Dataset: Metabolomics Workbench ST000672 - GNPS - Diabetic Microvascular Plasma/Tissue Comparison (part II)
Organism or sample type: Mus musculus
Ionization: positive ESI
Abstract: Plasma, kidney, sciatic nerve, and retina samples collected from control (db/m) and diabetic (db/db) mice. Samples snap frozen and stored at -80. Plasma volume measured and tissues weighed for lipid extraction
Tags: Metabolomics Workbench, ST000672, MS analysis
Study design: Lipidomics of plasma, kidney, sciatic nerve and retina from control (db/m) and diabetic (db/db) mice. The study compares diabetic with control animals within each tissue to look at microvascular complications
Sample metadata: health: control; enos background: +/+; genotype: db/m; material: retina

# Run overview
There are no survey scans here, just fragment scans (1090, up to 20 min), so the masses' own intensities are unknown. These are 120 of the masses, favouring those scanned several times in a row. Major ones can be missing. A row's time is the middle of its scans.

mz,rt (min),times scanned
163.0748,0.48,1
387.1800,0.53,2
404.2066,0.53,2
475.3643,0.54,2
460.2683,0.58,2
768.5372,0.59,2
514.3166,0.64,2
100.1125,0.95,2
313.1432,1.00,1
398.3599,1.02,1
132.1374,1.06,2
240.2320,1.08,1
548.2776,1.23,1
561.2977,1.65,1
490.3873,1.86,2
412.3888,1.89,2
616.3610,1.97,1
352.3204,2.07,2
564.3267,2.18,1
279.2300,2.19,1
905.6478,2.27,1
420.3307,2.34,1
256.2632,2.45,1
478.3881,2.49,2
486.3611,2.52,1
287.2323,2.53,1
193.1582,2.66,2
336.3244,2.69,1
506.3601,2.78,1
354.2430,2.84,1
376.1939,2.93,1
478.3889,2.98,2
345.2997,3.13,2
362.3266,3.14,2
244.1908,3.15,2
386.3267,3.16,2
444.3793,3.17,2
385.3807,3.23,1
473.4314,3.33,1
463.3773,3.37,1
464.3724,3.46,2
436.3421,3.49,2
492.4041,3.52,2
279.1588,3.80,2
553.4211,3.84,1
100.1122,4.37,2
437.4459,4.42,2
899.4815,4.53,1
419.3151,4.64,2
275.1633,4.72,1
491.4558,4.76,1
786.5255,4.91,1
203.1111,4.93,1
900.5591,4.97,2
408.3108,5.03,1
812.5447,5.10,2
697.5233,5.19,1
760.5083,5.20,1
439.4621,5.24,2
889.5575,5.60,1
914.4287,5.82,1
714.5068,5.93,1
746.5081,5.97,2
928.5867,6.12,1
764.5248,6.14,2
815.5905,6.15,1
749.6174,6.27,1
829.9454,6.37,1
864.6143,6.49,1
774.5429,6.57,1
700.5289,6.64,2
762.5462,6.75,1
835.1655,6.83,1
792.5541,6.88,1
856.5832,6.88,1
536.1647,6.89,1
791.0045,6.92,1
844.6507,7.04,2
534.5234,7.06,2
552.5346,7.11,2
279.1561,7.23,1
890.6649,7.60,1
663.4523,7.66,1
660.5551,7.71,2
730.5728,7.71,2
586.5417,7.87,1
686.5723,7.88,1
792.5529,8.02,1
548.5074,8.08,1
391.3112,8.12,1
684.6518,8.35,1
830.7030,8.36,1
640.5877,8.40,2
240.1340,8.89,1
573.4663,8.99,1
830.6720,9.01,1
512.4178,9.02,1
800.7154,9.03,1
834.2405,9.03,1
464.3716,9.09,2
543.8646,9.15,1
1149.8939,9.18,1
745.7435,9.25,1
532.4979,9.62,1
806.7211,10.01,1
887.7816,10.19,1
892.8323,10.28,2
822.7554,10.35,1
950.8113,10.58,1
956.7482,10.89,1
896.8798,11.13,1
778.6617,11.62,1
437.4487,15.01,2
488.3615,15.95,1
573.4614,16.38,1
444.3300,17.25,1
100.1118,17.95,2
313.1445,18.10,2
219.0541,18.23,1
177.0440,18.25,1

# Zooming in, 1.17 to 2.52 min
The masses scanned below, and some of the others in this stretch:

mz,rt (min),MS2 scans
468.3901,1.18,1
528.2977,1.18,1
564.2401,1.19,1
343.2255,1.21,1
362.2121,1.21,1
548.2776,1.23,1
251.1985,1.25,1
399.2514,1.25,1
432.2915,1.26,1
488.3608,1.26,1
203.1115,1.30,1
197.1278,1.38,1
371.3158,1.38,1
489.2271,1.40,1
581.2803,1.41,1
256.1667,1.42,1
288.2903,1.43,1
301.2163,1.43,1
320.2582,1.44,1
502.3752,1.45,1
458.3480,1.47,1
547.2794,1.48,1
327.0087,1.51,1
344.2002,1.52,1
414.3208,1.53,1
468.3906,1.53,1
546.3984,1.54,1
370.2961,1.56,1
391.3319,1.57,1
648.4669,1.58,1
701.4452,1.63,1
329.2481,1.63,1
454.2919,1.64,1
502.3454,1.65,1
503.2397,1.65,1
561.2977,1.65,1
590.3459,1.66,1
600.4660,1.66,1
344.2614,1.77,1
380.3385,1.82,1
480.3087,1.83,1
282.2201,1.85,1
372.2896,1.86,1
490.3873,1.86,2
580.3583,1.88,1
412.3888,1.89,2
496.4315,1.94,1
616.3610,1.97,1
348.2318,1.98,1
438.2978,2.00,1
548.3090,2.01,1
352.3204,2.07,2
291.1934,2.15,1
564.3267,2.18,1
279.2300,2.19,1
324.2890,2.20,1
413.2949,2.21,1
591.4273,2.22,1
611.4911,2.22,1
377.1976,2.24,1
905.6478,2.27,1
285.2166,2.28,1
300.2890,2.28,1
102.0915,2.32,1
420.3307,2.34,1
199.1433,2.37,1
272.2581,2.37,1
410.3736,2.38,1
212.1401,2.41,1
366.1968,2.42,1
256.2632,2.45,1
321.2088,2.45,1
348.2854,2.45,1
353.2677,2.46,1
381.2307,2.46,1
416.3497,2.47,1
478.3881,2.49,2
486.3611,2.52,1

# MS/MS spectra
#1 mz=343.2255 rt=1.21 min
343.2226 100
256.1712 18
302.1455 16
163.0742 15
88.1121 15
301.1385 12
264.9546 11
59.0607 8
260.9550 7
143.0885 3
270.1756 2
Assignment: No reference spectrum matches. Formula: undetermined. Small ions: 88.1121 C5H14N+, 59.0607 C2H7N2+.

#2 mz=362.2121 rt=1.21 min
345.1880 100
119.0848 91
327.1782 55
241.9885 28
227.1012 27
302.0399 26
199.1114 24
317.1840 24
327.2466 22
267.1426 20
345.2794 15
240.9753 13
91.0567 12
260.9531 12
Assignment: Tentative composition C24H28NO2+.

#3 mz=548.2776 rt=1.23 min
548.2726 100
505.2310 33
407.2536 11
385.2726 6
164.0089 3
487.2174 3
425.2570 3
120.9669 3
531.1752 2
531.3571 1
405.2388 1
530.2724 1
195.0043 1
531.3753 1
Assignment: A weak lead: LPE 22:6, C27H44NO7P, [M+Na]+. Confidence 0.66.
Assigned peaks:
  548.2726 precursor
  505.2310 C25H39NaO7P+ (loss of C2H5N)
  164.0089 C2H8NNaO4P+

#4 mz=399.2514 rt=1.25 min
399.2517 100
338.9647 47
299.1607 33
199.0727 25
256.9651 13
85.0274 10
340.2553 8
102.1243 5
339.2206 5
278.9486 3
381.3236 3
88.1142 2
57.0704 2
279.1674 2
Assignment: Tentative composition C18H40O7P+.

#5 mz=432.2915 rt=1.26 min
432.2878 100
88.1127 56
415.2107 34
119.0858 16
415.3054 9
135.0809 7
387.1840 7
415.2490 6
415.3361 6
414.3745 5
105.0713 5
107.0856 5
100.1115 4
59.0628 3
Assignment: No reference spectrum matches. Formula: undetermined. Small ions: 119.0858 C9H11+, 107.0856 C8H11+, 100.1115 C6H14N+, 88.1127 C5H14N+.

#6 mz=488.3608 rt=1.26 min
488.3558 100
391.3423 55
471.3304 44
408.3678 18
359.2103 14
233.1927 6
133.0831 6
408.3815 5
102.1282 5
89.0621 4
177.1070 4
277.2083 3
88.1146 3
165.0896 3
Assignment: Tentative composition C26H50NO7+. A better scan would help confirm this. Confidence 0.57.
Assigned peaks:
  488.3558 precursor
  471.3304 C26H47O7+ (loss of NH3)
  391.3423 C22H47O5+ (loss of C4H3NO2)
Structure candidates for C26H46O7 [M+NH4]+, most likely first:
  41% CC(C)(C)CC(C)(C)c1ccc(OCCOCCOCCOCCOCCOCCO)cc1
  59% other

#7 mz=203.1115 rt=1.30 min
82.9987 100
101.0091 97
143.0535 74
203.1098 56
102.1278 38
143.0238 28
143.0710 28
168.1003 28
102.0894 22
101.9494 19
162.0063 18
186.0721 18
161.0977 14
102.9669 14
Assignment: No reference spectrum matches. Formula: undetermined.

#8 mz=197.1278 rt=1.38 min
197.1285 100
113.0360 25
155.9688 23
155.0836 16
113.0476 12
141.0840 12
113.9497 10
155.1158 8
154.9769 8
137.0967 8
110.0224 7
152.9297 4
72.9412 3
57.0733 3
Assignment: Tentative composition C10H17N2O2+. A better scan would help confirm this.

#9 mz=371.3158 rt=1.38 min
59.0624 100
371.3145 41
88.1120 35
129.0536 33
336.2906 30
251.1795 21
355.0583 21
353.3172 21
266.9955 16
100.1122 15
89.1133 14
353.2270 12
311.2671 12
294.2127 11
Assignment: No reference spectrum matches. Formula: undetermined. Small ions: 100.1122 C6H14N+, 88.1120 C5H14N+.

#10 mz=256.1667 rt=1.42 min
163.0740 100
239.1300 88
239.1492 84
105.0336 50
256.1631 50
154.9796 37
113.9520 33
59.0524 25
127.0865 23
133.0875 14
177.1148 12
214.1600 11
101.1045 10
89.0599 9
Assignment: Tentative composition C12H22N3O3+. A better scan would help confirm this.

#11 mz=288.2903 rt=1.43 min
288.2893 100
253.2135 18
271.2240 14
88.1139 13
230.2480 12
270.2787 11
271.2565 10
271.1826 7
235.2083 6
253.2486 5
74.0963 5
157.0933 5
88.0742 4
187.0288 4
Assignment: Tentative composition C17H38NO2+.

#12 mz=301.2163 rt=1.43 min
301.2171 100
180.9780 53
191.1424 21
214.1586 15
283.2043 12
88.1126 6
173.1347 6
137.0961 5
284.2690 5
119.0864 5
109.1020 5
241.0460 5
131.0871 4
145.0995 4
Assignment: Tentative composition C20H29O2+. A better scan would help confirm this.

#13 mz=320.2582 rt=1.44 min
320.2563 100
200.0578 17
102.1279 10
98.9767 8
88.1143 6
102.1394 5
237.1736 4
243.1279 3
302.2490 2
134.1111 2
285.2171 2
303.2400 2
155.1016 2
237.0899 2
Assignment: Tentative composition C20H34NO2+.

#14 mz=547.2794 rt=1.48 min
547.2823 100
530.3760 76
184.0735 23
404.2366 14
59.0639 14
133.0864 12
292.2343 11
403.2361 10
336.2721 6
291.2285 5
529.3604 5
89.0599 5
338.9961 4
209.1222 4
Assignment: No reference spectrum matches. Formula: undetermined. Small ions: 133.0864 C6H13O3+, 89.0599 C4H9O2+. Often a marker: 133.0864 (polyethylene glycol unit); isomers are possible.

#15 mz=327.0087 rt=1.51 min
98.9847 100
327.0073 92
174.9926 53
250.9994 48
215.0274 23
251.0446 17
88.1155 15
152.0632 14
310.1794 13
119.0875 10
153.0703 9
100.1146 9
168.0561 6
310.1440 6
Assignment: Composition C9H19Cl3O4P+; not identified further. A better scan would help confirm this.

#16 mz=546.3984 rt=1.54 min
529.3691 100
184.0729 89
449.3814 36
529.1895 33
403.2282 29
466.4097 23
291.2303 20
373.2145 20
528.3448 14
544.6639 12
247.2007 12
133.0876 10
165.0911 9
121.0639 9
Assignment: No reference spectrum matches. Formula: undetermined.

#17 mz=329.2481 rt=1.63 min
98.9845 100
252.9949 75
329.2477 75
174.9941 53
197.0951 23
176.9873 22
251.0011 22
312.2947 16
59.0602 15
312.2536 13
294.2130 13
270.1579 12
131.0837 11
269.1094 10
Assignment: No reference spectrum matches. Formula: undetermined. Losses from the precursor: H2O + NH3 to 294.2130. Small ions: 59.0602 C2H7N2+.

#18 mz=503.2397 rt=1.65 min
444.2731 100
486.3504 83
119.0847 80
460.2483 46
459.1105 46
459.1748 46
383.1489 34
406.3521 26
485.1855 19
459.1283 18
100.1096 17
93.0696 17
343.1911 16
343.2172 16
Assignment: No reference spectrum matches. Formula: undetermined. Small ions: 93.0696 C7H9+.

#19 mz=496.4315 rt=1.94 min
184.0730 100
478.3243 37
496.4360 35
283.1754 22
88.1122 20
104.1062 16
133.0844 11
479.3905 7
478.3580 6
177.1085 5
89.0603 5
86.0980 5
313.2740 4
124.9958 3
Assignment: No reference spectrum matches. Formula: undetermined. Small ions: 104.1062 C5H14NO+, 88.1122 C5H14N+. Often a marker: 104.1062 (choline); isomers are possible.

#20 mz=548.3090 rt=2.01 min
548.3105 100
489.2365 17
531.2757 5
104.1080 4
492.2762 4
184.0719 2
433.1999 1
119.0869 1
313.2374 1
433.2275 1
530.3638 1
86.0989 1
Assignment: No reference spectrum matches. Formula: undetermined. Losses from the precursor: C3H9N to 489.2365. Small ions: 104.1080 C5H14NO+. Often a marker: 104.1080 (choline); isomers are possible.

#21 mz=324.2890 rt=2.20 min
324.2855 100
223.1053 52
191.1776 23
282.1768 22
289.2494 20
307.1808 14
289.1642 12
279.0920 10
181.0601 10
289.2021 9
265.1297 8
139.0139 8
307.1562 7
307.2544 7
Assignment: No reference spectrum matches. Formula: undetermined.

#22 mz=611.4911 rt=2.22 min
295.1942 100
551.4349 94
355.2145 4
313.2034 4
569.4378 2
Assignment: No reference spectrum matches. Candidate ion formulas, none certain: C35H68N2O4P+, score 0.54. If right, neutral C35H67N2O4P, [M+H]+. If C35H68N2O4P+: assigned ions: 551.4349 C32H60N2O3P+, 355.2145 C18H32N2O3P+.

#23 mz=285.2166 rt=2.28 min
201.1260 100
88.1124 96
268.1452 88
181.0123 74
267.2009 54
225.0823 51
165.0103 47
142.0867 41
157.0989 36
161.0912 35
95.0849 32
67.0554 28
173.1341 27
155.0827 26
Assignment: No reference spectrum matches. Formula: undetermined. Small ions: 161.0912 C6H13N2O3+, 142.0867 C7H12NO2+, 95.0849 C7H11+, 88.1124 C5H14N+, 67.0554 C5H7+.

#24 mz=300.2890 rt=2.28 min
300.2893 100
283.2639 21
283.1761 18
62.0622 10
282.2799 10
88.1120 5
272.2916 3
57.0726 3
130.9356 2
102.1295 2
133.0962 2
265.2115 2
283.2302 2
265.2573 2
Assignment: Tentatively Palmitoylethanolamide, CCCCCCCCCCCCCCCC(=O)NCCO or a related isomer (C18H37NO2, [M+H]+).

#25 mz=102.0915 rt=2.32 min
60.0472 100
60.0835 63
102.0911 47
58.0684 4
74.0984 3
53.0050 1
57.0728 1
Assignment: Tentative composition C5H12NO+.

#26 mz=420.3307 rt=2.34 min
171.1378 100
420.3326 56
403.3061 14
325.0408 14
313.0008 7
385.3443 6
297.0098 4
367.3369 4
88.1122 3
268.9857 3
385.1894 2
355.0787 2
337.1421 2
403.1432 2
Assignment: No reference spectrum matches. Candidate ion formulas, none certain: C22H46NO6+, score 0.37. Losses from the precursor: NH3 to 403.3061.

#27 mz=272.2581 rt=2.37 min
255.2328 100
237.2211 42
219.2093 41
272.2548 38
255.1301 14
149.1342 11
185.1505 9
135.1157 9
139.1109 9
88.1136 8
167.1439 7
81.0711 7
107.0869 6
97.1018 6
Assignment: Tentative composition C16H34NO2+. Another ion of the same compound would help confirm this. Confidence 0.87.
Assigned peaks:
  255.2328 C16H31O2+ (loss of NH3)
  237.2211 C16H29O+ (loss of H2O + NH3)
  139.1109 C9H15O+
  97.1018 C7H13+

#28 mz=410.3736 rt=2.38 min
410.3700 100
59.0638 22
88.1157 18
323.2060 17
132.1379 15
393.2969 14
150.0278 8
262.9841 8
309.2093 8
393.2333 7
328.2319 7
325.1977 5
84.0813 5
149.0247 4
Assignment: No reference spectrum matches. Formula: undetermined. Small ions: 132.1379 C7H18NO+, 84.0813 C5H10N+. Often a marker: 84.0813 (lysine or pipecolate immonium); isomers are possible.

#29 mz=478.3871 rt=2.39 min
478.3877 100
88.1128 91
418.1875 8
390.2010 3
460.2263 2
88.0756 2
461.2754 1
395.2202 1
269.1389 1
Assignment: Tentative composition C29H52NO4+. Confidence 0.55.
Assigned peaks:
  478.3877 precursor
  88.1128 C5H14N+

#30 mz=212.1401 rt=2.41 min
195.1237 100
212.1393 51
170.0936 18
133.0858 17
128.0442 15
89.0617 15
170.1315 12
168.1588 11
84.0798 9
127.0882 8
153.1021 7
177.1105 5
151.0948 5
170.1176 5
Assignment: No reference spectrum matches. Formula: undetermined. Losses from the precursor: C3H6 to 170.0936. Small ions: 84.0798 C5H10N+.

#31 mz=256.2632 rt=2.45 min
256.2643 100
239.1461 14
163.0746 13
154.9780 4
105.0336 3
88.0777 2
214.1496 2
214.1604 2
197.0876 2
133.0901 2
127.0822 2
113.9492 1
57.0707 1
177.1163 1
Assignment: Tentative composition C16H34NO+.

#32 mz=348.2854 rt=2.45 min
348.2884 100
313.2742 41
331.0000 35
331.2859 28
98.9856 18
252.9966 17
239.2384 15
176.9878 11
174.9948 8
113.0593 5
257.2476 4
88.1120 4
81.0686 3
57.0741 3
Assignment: Tentative composition C20H39NNaO2+. Another ion of the same compound would help confirm this.

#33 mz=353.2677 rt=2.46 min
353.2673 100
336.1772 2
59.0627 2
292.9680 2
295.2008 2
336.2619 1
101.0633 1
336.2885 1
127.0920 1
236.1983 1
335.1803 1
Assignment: Tentative composition C19H38NaO4+. Another ion of the same compound would help confirm this.

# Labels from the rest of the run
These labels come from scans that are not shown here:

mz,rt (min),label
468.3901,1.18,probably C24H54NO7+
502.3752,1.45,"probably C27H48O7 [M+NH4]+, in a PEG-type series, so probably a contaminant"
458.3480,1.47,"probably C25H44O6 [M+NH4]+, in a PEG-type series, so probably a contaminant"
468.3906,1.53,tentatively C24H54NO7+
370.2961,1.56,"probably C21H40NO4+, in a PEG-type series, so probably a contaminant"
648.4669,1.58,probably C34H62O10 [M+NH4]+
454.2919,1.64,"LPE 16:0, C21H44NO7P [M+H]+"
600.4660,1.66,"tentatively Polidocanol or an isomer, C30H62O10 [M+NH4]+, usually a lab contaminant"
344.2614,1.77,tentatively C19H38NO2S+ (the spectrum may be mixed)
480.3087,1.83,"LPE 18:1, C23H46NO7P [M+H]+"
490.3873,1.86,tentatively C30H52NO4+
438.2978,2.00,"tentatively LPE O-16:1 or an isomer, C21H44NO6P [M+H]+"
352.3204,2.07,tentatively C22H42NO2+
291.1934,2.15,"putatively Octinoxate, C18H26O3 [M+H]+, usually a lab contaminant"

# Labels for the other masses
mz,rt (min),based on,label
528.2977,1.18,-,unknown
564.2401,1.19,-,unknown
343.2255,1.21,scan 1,unknown
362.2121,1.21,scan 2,tentatively C24H28NO2+
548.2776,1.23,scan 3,"tentatively LPE 22:6, C27H44NO7P [M+Na]+"
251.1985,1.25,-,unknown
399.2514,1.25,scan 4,tentatively C18H40O7P+
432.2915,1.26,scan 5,unknown
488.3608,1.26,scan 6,tentatively C26H50NO7+
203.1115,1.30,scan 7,unknown
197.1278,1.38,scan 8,tentatively C10H17N2O2+
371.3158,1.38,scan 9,unknown
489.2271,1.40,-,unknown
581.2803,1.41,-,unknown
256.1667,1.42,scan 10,tentatively C12H22N3O3+
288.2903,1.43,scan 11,tentatively C17H38NO2+
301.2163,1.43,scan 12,tentatively C20H29O2+
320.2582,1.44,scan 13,tentatively C20H34NO2+
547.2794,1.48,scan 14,unknown
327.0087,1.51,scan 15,probably C9H19Cl3O4P+
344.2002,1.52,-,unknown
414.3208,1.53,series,"probably an ethoxylated polymer, in a series 44.026 Da apart in neutral mass"
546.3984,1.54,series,"probably an ethoxylated polymer, in a series 44.026 Da apart in neutral mass"
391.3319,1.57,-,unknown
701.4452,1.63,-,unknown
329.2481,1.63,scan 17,unknown
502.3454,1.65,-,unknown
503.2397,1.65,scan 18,unknown
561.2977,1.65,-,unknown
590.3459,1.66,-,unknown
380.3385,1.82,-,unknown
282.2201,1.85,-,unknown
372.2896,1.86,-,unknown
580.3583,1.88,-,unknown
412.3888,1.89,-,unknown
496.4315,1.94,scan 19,unknown
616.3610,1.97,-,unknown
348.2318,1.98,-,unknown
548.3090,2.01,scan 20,unknown
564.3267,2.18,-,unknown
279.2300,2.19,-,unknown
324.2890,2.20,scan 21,unknown
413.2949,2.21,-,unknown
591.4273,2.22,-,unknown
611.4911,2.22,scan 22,unknown
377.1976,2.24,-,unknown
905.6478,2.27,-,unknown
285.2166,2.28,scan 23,unknown
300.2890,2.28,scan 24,"tentatively Palmitoylethanolamide or an isomer, C18H37NO2 [M+H]+"
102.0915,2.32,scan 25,tentatively C5H12NO+
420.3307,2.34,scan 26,unknown
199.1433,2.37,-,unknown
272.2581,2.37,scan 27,tentatively C16H34NO2+
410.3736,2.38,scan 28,unknown
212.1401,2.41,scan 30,unknown
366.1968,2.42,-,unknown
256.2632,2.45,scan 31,tentatively C16H34NO+
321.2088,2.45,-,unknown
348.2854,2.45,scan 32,tentatively C20H39NNaO2+
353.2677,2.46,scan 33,tentatively C19H38NaO4+
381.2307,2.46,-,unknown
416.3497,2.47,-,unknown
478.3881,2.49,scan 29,tentatively C29H52NO4+
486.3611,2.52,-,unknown